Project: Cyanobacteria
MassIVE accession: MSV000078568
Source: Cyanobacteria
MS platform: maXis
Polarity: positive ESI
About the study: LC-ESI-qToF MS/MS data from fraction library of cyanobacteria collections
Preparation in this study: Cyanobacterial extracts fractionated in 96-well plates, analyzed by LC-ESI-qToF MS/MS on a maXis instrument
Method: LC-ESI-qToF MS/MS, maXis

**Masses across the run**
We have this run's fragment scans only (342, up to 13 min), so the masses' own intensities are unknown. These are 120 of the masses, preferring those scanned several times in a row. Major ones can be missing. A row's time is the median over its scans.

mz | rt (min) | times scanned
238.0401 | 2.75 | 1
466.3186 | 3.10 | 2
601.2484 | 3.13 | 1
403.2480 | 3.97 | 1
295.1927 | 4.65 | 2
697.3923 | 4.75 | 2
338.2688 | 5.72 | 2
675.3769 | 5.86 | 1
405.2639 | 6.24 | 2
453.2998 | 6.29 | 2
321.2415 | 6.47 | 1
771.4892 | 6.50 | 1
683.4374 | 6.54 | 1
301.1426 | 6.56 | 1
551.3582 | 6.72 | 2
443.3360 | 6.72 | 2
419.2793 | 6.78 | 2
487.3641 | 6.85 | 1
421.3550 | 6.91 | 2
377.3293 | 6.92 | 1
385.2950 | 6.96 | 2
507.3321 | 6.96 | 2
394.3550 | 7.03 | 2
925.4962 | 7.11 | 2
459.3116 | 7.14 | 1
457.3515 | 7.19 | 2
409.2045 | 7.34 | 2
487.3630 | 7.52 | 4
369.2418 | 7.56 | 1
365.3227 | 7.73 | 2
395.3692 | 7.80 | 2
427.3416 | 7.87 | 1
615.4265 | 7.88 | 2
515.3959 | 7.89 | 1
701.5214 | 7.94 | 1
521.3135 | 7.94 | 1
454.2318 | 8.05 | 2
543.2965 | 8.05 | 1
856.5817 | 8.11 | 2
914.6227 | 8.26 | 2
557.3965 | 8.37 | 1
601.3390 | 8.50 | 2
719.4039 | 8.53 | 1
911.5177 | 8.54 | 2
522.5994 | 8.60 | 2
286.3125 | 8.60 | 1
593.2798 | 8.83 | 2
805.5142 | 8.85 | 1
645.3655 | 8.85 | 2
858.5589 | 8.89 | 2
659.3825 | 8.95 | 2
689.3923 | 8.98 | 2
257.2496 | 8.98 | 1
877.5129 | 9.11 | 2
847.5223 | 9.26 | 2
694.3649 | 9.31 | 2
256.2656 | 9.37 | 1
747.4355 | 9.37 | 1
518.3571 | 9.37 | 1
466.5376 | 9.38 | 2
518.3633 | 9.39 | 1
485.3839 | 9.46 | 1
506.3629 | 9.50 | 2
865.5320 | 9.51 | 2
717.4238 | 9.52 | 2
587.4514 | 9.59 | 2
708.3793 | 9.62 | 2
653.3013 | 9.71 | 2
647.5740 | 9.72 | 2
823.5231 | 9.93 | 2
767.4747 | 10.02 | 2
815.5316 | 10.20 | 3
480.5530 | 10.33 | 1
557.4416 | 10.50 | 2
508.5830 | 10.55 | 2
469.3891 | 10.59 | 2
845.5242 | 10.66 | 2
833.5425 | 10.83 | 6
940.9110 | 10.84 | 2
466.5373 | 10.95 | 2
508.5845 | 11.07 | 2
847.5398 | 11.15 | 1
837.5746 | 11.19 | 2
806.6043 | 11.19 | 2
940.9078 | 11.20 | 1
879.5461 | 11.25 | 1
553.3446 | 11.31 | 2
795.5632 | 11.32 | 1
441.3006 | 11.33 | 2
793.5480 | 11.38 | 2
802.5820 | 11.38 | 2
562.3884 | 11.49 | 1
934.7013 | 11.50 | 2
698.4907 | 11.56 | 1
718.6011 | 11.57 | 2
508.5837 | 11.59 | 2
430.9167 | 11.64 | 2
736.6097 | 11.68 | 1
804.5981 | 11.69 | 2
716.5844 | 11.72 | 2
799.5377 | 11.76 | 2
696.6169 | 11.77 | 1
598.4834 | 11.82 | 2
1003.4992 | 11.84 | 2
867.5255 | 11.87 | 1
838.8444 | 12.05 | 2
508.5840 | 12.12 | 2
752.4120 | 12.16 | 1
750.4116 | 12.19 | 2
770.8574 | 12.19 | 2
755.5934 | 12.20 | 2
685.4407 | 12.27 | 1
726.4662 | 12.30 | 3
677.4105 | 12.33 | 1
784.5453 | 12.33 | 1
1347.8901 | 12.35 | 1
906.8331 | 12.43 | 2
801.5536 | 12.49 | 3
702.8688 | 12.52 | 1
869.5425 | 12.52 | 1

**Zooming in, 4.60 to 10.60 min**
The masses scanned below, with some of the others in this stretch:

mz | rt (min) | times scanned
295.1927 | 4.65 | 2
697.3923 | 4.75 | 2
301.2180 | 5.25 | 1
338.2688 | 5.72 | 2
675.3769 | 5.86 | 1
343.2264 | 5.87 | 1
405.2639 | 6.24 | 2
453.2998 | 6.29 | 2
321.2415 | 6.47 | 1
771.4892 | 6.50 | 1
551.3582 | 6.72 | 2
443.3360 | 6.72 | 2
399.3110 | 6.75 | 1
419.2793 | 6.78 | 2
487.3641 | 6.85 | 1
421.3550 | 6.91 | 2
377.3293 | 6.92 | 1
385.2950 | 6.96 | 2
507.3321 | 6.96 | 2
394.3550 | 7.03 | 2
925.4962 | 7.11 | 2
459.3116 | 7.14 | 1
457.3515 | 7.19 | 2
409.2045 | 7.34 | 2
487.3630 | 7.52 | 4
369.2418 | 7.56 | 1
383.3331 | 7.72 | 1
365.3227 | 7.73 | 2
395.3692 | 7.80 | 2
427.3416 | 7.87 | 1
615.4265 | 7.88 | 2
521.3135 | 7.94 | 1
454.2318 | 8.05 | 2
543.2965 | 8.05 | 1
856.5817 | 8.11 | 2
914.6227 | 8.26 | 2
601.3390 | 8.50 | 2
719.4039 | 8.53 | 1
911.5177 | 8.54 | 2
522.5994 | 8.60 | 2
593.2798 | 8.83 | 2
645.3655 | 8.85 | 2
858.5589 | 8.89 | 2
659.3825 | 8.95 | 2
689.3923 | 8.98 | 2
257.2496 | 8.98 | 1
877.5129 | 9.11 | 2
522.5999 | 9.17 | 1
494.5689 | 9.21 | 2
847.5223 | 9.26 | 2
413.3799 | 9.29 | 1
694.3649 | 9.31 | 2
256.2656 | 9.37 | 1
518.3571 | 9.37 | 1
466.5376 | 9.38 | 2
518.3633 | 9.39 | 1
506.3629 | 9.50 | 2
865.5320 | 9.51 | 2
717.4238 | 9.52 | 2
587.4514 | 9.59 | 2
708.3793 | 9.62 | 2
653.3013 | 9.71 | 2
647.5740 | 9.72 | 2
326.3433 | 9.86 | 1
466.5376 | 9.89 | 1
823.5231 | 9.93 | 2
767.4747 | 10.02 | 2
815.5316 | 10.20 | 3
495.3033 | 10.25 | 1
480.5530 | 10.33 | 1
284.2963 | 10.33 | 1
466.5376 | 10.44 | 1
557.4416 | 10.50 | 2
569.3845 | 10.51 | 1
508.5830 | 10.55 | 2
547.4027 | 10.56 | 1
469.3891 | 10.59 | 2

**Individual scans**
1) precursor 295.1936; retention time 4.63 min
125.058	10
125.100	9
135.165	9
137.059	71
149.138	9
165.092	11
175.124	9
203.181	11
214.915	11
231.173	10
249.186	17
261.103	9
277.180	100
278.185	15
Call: C17H27O4+; most likely C17H26O4 as [M+H]+. No structure assigned. This scan alone may not settle the call.
Peak formulas, by exact mass:
  277.180 C17H25O3+
  249.186 C16H25O2+
  231.173 C16H23O+
  203.181 C15H23+
  165.092 C10H13O2+
  137.059 C8H9O2+

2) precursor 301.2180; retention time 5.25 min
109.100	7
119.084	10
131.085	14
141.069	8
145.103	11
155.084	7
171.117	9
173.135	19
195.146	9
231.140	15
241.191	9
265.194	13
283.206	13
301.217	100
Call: Tentative composition C20H29O2+.
Peak formulas, by exact mass:
  301.217 C20H29O2+ (precursor)
  283.206 C20H27O+
  265.194 C20H25+
  231.140 C15H19O2+
  171.117 C13H15+
  155.084 C12H11+
  141.069 C11H9+
  131.085 C10H11+
  119.084 C9H11+
  109.100 C8H13+

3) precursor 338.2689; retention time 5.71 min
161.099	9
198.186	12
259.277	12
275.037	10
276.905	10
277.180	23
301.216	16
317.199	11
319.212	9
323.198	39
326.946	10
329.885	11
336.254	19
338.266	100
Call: Tentative composition C20H36NO3+.

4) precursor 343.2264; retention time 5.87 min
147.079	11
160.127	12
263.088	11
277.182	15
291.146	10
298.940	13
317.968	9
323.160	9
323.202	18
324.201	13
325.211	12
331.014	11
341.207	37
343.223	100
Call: Tentative composition C20H32NaO3+. This scan alone may not settle the call.

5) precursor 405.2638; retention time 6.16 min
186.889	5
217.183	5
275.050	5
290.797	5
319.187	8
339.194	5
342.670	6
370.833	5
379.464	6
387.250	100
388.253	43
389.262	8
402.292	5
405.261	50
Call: Tentative composition C24H37O5+.
Ranked candidates for C24H36O5 [M+H]+:
  0.11 3a-7,12-diketo-cholanic-acid, CC(CCC(=O)O)C1CCC2C3C(=O)CC4CC(O)CCC4(C)C3CC(=O)C12C
  0.89 other
Peak formulas, by exact mass:
  405.261 C24H37O5+ (precursor)
  387.250 C24H35O4+
  339.194 C22H27O3+
  319.187 C19H27O4+

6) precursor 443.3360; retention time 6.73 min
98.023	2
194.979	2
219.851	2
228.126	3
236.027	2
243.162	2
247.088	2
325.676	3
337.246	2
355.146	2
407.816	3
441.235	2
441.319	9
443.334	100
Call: The ion is C23H48NaO6+. Another ion of the same compound would help confirm this.

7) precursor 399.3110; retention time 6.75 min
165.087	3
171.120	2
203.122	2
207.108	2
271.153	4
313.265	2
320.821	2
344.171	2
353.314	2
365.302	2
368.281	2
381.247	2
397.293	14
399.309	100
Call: Tentative composition C21H44NaO5+. Another ion of the same compound would help confirm this.

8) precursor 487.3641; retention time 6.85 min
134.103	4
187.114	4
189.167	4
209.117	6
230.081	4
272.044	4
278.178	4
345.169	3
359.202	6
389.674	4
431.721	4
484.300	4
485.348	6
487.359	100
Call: Tentative composition C25H52NaO7+. Another ion of the same compound would help confirm this.

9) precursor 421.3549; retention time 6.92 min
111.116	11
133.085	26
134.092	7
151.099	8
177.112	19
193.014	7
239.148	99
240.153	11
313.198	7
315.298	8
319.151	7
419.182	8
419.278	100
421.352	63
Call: Tentative composition C23H49O6+. This scan alone may not settle the call.
Ranked candidates for C23H48O6 [M+H]+:
  0.21 2-[2-[2-[2-(2-tridecoxyethoxy)ethoxy]ethoxy]ethoxy]ethanol, CCCCCCCCCCCCCOCCOCCOCCOCCOCCO
  0.79 other
Peak formulas, by exact mass:
  421.352 C23H49O6+ (precursor)
  239.148 C10H23O6+
  111.116 C8H15+

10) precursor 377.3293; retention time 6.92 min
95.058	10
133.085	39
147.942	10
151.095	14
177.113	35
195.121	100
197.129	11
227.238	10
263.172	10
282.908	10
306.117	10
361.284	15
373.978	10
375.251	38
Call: Tentative composition C21H45O5+.
Ranked candidates for C21H44O5 [M+H]+:
  0.38 2-[2-[2-(2-tridecoxyethoxy)ethoxy]ethoxy]ethanol, CCCCCCCCCCCCCOCCOCCOCCOCCO
  0.62 other
Peak formulas, by exact mass:
  227.238 C15H31O+
  195.121 C8H19O5+
  151.095 C6H15O4+

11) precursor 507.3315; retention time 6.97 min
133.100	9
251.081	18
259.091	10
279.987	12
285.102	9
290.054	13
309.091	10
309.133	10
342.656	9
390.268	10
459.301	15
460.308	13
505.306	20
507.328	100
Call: Tentative composition C27H48NaO7+. Another ion of the same compound would help confirm this.

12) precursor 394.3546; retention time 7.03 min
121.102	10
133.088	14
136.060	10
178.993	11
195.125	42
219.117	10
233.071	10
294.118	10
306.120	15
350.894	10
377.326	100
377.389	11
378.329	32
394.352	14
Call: Tentative composition C21H48NO5+. This scan alone may not settle the call.

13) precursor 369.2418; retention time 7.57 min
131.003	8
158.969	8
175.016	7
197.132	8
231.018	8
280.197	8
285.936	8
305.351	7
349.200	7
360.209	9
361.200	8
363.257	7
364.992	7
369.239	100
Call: Tentative composition C22H34NaO3+. This scan alone may not settle the call.

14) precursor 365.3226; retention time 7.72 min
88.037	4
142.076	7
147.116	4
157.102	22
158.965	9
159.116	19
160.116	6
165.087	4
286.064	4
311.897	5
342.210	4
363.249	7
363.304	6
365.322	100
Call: Tentative composition C27H41+. This scan alone may not settle the call.

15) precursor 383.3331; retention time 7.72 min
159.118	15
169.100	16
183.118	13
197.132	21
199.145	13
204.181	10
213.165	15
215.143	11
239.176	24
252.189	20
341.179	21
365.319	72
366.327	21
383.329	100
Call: Tentative composition C27H43O+.

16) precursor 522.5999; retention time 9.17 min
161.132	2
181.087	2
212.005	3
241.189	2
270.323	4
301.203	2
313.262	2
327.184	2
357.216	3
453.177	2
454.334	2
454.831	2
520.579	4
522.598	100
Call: Tentative composition C36H76N+. This scan alone may not settle the call.

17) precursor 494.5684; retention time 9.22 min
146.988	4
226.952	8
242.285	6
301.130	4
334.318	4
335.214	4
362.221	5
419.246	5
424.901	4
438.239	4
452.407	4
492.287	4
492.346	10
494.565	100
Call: Tentative composition C34H72N+. This scan alone may not settle the call.

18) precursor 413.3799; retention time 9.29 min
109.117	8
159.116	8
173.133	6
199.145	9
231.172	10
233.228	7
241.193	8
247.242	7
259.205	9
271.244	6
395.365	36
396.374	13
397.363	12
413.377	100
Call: Tentative composition C29H49O+.

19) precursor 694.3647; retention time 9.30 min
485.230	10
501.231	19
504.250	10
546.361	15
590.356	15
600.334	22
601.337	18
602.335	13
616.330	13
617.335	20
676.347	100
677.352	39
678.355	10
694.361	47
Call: C40H48N5O6+; most likely C40H47N5O6 as [M+H]+. No structure assigned. This scan alone may not settle the call.
Peak formulas, by exact mass:
  694.361 C40H48N5O6+ (precursor)
  676.347 C40H46N5O5+
  616.330 C38H42N5O3+
  601.337 C35H45N4O5+

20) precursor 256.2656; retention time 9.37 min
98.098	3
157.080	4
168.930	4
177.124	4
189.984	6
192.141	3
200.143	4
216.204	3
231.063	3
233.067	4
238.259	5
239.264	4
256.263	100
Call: Tentative composition C16H34NO+. This scan alone may not settle the call.

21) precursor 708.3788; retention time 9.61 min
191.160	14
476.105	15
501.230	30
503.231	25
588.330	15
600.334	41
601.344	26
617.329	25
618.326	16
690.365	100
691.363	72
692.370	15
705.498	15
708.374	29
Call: Tentative composition C41H50N5O6+. This scan alone may not settle the call.
Peak formulas, by exact mass:
  708.374 C41H50N5O6+ (precursor)
  690.365 C41H48N5O5+
  617.329 C35H45N4O6+

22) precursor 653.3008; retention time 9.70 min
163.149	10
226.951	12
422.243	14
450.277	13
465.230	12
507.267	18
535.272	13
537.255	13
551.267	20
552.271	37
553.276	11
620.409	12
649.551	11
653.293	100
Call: C37H41N4O7+; most likely C37H40N4O7 as [M+H]+. No structure assigned. This scan alone may not settle the call.
Peak formulas, by exact mass:
  653.293 C37H41N4O7+ (precursor)
  551.267 C33H35N4O4+
  507.267 C33H35N2O3+
  163.149 C12H19+

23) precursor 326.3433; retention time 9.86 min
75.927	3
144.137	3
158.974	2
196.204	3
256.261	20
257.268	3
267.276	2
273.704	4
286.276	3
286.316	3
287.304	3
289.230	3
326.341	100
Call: Likely amylamine-C16:0, CCCCCCCCCCCCCCCC(=O)NCCCCC or a close isomer (C21H43NO, [M+H]+).
Ranked candidates for C21H43NO [M+H]+:
  0.16 amylamine-C16:0, CCCCCCCCCCCCCCCC(=O)NCCCCC
  0.84 other
Peak formulas, by exact mass:
  326.341 C21H44NO+ (precursor)
  256.261 C16H34NO+
  196.204 C13H26N+
  144.137 C8H18NO+

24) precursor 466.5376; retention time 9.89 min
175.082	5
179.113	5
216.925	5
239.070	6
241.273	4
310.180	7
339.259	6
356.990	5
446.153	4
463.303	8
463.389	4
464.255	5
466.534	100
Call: Tentative composition C32H68N+. This scan alone may not settle the call.

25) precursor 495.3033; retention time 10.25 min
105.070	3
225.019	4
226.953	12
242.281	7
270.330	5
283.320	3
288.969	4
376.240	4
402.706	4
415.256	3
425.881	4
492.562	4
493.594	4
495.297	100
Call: The ion is C29H45NaO3P+. Another ion of the same compound would help confirm this.

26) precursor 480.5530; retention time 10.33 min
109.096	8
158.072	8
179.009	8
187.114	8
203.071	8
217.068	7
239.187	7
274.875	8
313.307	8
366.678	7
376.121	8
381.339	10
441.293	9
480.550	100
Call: Tentative composition C33H70N+. This scan alone may not settle the call.

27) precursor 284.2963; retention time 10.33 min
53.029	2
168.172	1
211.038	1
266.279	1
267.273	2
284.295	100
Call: Tentative composition C18H38NO+.

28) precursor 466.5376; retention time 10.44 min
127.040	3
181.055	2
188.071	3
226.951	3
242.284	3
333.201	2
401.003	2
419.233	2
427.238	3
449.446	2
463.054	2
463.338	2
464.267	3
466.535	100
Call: Tentative composition C32H68N+. This scan alone may not settle the call.

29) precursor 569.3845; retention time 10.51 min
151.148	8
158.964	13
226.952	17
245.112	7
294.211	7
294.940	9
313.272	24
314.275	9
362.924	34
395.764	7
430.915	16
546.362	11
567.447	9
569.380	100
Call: The ion is C33H54NaO6+. Another ion of the same compound would help confirm this.

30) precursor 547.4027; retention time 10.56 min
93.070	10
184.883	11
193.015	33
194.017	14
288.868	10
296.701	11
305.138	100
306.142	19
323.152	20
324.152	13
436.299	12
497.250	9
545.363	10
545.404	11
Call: C33H55O6+; most likely C33H54O6 as [M+H]+. No structure assigned. Class: Benzene and substituted derivatives.
Ranked candidates for C33H54O6 [M+H]+:
  0.20 Tris(2-ethylhexyl)trimellitate, CCCCC(CC)COC(=O)c1ccc(C(=O)OCC(CC)CCCC)c(C(=O)OCC(CC)CCCC)c1
  0.18 tris(2-methylheptyl) benzene-1,2,4-tricarboxylate, CCCCCC(C)COC(=O)c1ccc(C(=O)OCC(C)CCCCC)c(C(=O)OCC(C)CCCCC)c1
  0.17 trioctyl benzene-1,2,4-tricarboxylate, CCCCCCCCOC(=O)c1ccc(C(=O)OCCCCCCCC)c(C(=O)OCCCCCCCC)c1
  0.06 CCCCCC(C)COC(=O)c1ccc(C(=O)OCCC(C)CCCC)c(C(=O)OCCCCC(C)CC)c1
  0.39 other
Peak formulas, by exact mass:
  323.152 C17H23O6+
  305.138 C17H21O5+
  193.015 C9H5O5+
  93.070 C7H9+

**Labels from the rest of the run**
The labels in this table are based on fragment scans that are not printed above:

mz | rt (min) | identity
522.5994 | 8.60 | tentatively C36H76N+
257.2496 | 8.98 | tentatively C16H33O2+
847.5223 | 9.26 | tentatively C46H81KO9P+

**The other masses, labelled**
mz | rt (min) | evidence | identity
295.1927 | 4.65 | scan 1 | probably C17H26O4 [M+H]+
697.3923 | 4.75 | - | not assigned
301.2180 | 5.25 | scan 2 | tentatively C20H29O2+
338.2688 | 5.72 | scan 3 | tentatively C20H36NO3+
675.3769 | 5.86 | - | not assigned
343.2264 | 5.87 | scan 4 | tentatively C20H32NaO3+
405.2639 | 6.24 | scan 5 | tentatively C24H37O5+
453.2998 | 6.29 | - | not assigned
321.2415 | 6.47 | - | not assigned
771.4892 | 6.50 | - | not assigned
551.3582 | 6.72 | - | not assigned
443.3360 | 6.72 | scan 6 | probably C23H48NaO6+
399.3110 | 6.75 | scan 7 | tentatively C21H44NaO5+
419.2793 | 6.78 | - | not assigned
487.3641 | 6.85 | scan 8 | tentatively C25H52NaO7+
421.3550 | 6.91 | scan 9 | tentatively C23H49O6+
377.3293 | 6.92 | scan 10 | tentatively C21H45O5+
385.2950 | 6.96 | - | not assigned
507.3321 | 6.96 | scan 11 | tentatively C27H48NaO7+
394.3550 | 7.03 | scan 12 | tentatively C21H48NO5+
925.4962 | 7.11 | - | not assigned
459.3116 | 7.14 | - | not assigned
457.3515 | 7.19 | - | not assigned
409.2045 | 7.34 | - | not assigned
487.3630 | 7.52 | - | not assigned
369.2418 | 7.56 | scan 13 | tentatively C22H34NaO3+
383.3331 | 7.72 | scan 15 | tentatively C27H43O+
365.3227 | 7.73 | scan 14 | tentatively C27H41+
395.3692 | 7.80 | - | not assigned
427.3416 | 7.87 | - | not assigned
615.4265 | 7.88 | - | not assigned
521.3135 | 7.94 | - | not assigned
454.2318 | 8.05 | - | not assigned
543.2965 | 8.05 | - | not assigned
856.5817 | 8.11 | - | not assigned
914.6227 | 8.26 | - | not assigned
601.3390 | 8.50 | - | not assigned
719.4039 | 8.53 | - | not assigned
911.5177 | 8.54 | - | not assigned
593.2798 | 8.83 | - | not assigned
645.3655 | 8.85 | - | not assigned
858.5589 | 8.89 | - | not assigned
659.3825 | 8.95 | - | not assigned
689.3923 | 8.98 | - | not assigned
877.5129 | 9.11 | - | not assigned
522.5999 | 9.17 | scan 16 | tentatively C36H76N+
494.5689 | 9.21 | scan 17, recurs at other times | tentatively C34H72N+ (perhaps background, or a peak's tail)
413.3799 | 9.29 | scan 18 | tentatively C29H49O+
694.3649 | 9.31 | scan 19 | probably C40H47N5O6 [M+H]+
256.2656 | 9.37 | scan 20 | tentatively C16H34NO+
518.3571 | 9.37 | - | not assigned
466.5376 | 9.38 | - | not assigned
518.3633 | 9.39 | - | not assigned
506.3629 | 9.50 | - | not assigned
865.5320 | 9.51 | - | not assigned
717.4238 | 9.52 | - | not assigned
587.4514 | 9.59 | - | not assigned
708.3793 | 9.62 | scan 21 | tentatively C41H50N5O6+
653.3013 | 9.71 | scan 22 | probably C37H40N4O7 [M+H]+
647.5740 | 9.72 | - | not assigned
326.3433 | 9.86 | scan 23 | likely amylamine-C16:0 or an isomer, C21H43NO [M+H]+, usually a lab contaminant
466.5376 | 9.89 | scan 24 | tentatively C32H68N+
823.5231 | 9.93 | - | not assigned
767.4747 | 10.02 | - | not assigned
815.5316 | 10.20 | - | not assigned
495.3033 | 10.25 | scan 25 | probably C29H45NaO3P+
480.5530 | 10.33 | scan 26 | tentatively C33H70N+
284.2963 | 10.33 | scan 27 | tentatively C18H38NO+
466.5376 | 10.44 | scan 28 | tentatively C32H68N+
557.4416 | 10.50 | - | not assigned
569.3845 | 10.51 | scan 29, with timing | probably [M+Na]+ of the molecule that gives 547.4027 (C33H54O6)
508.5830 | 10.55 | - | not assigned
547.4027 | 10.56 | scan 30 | probably C33H54O6 [M+H]+
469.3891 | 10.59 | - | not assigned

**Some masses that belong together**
- At 10.56 min, 2 masses probably come from one molecule, C33H54O6: 547.4027 [M+H]+ and 569.3845 [M+Na]+.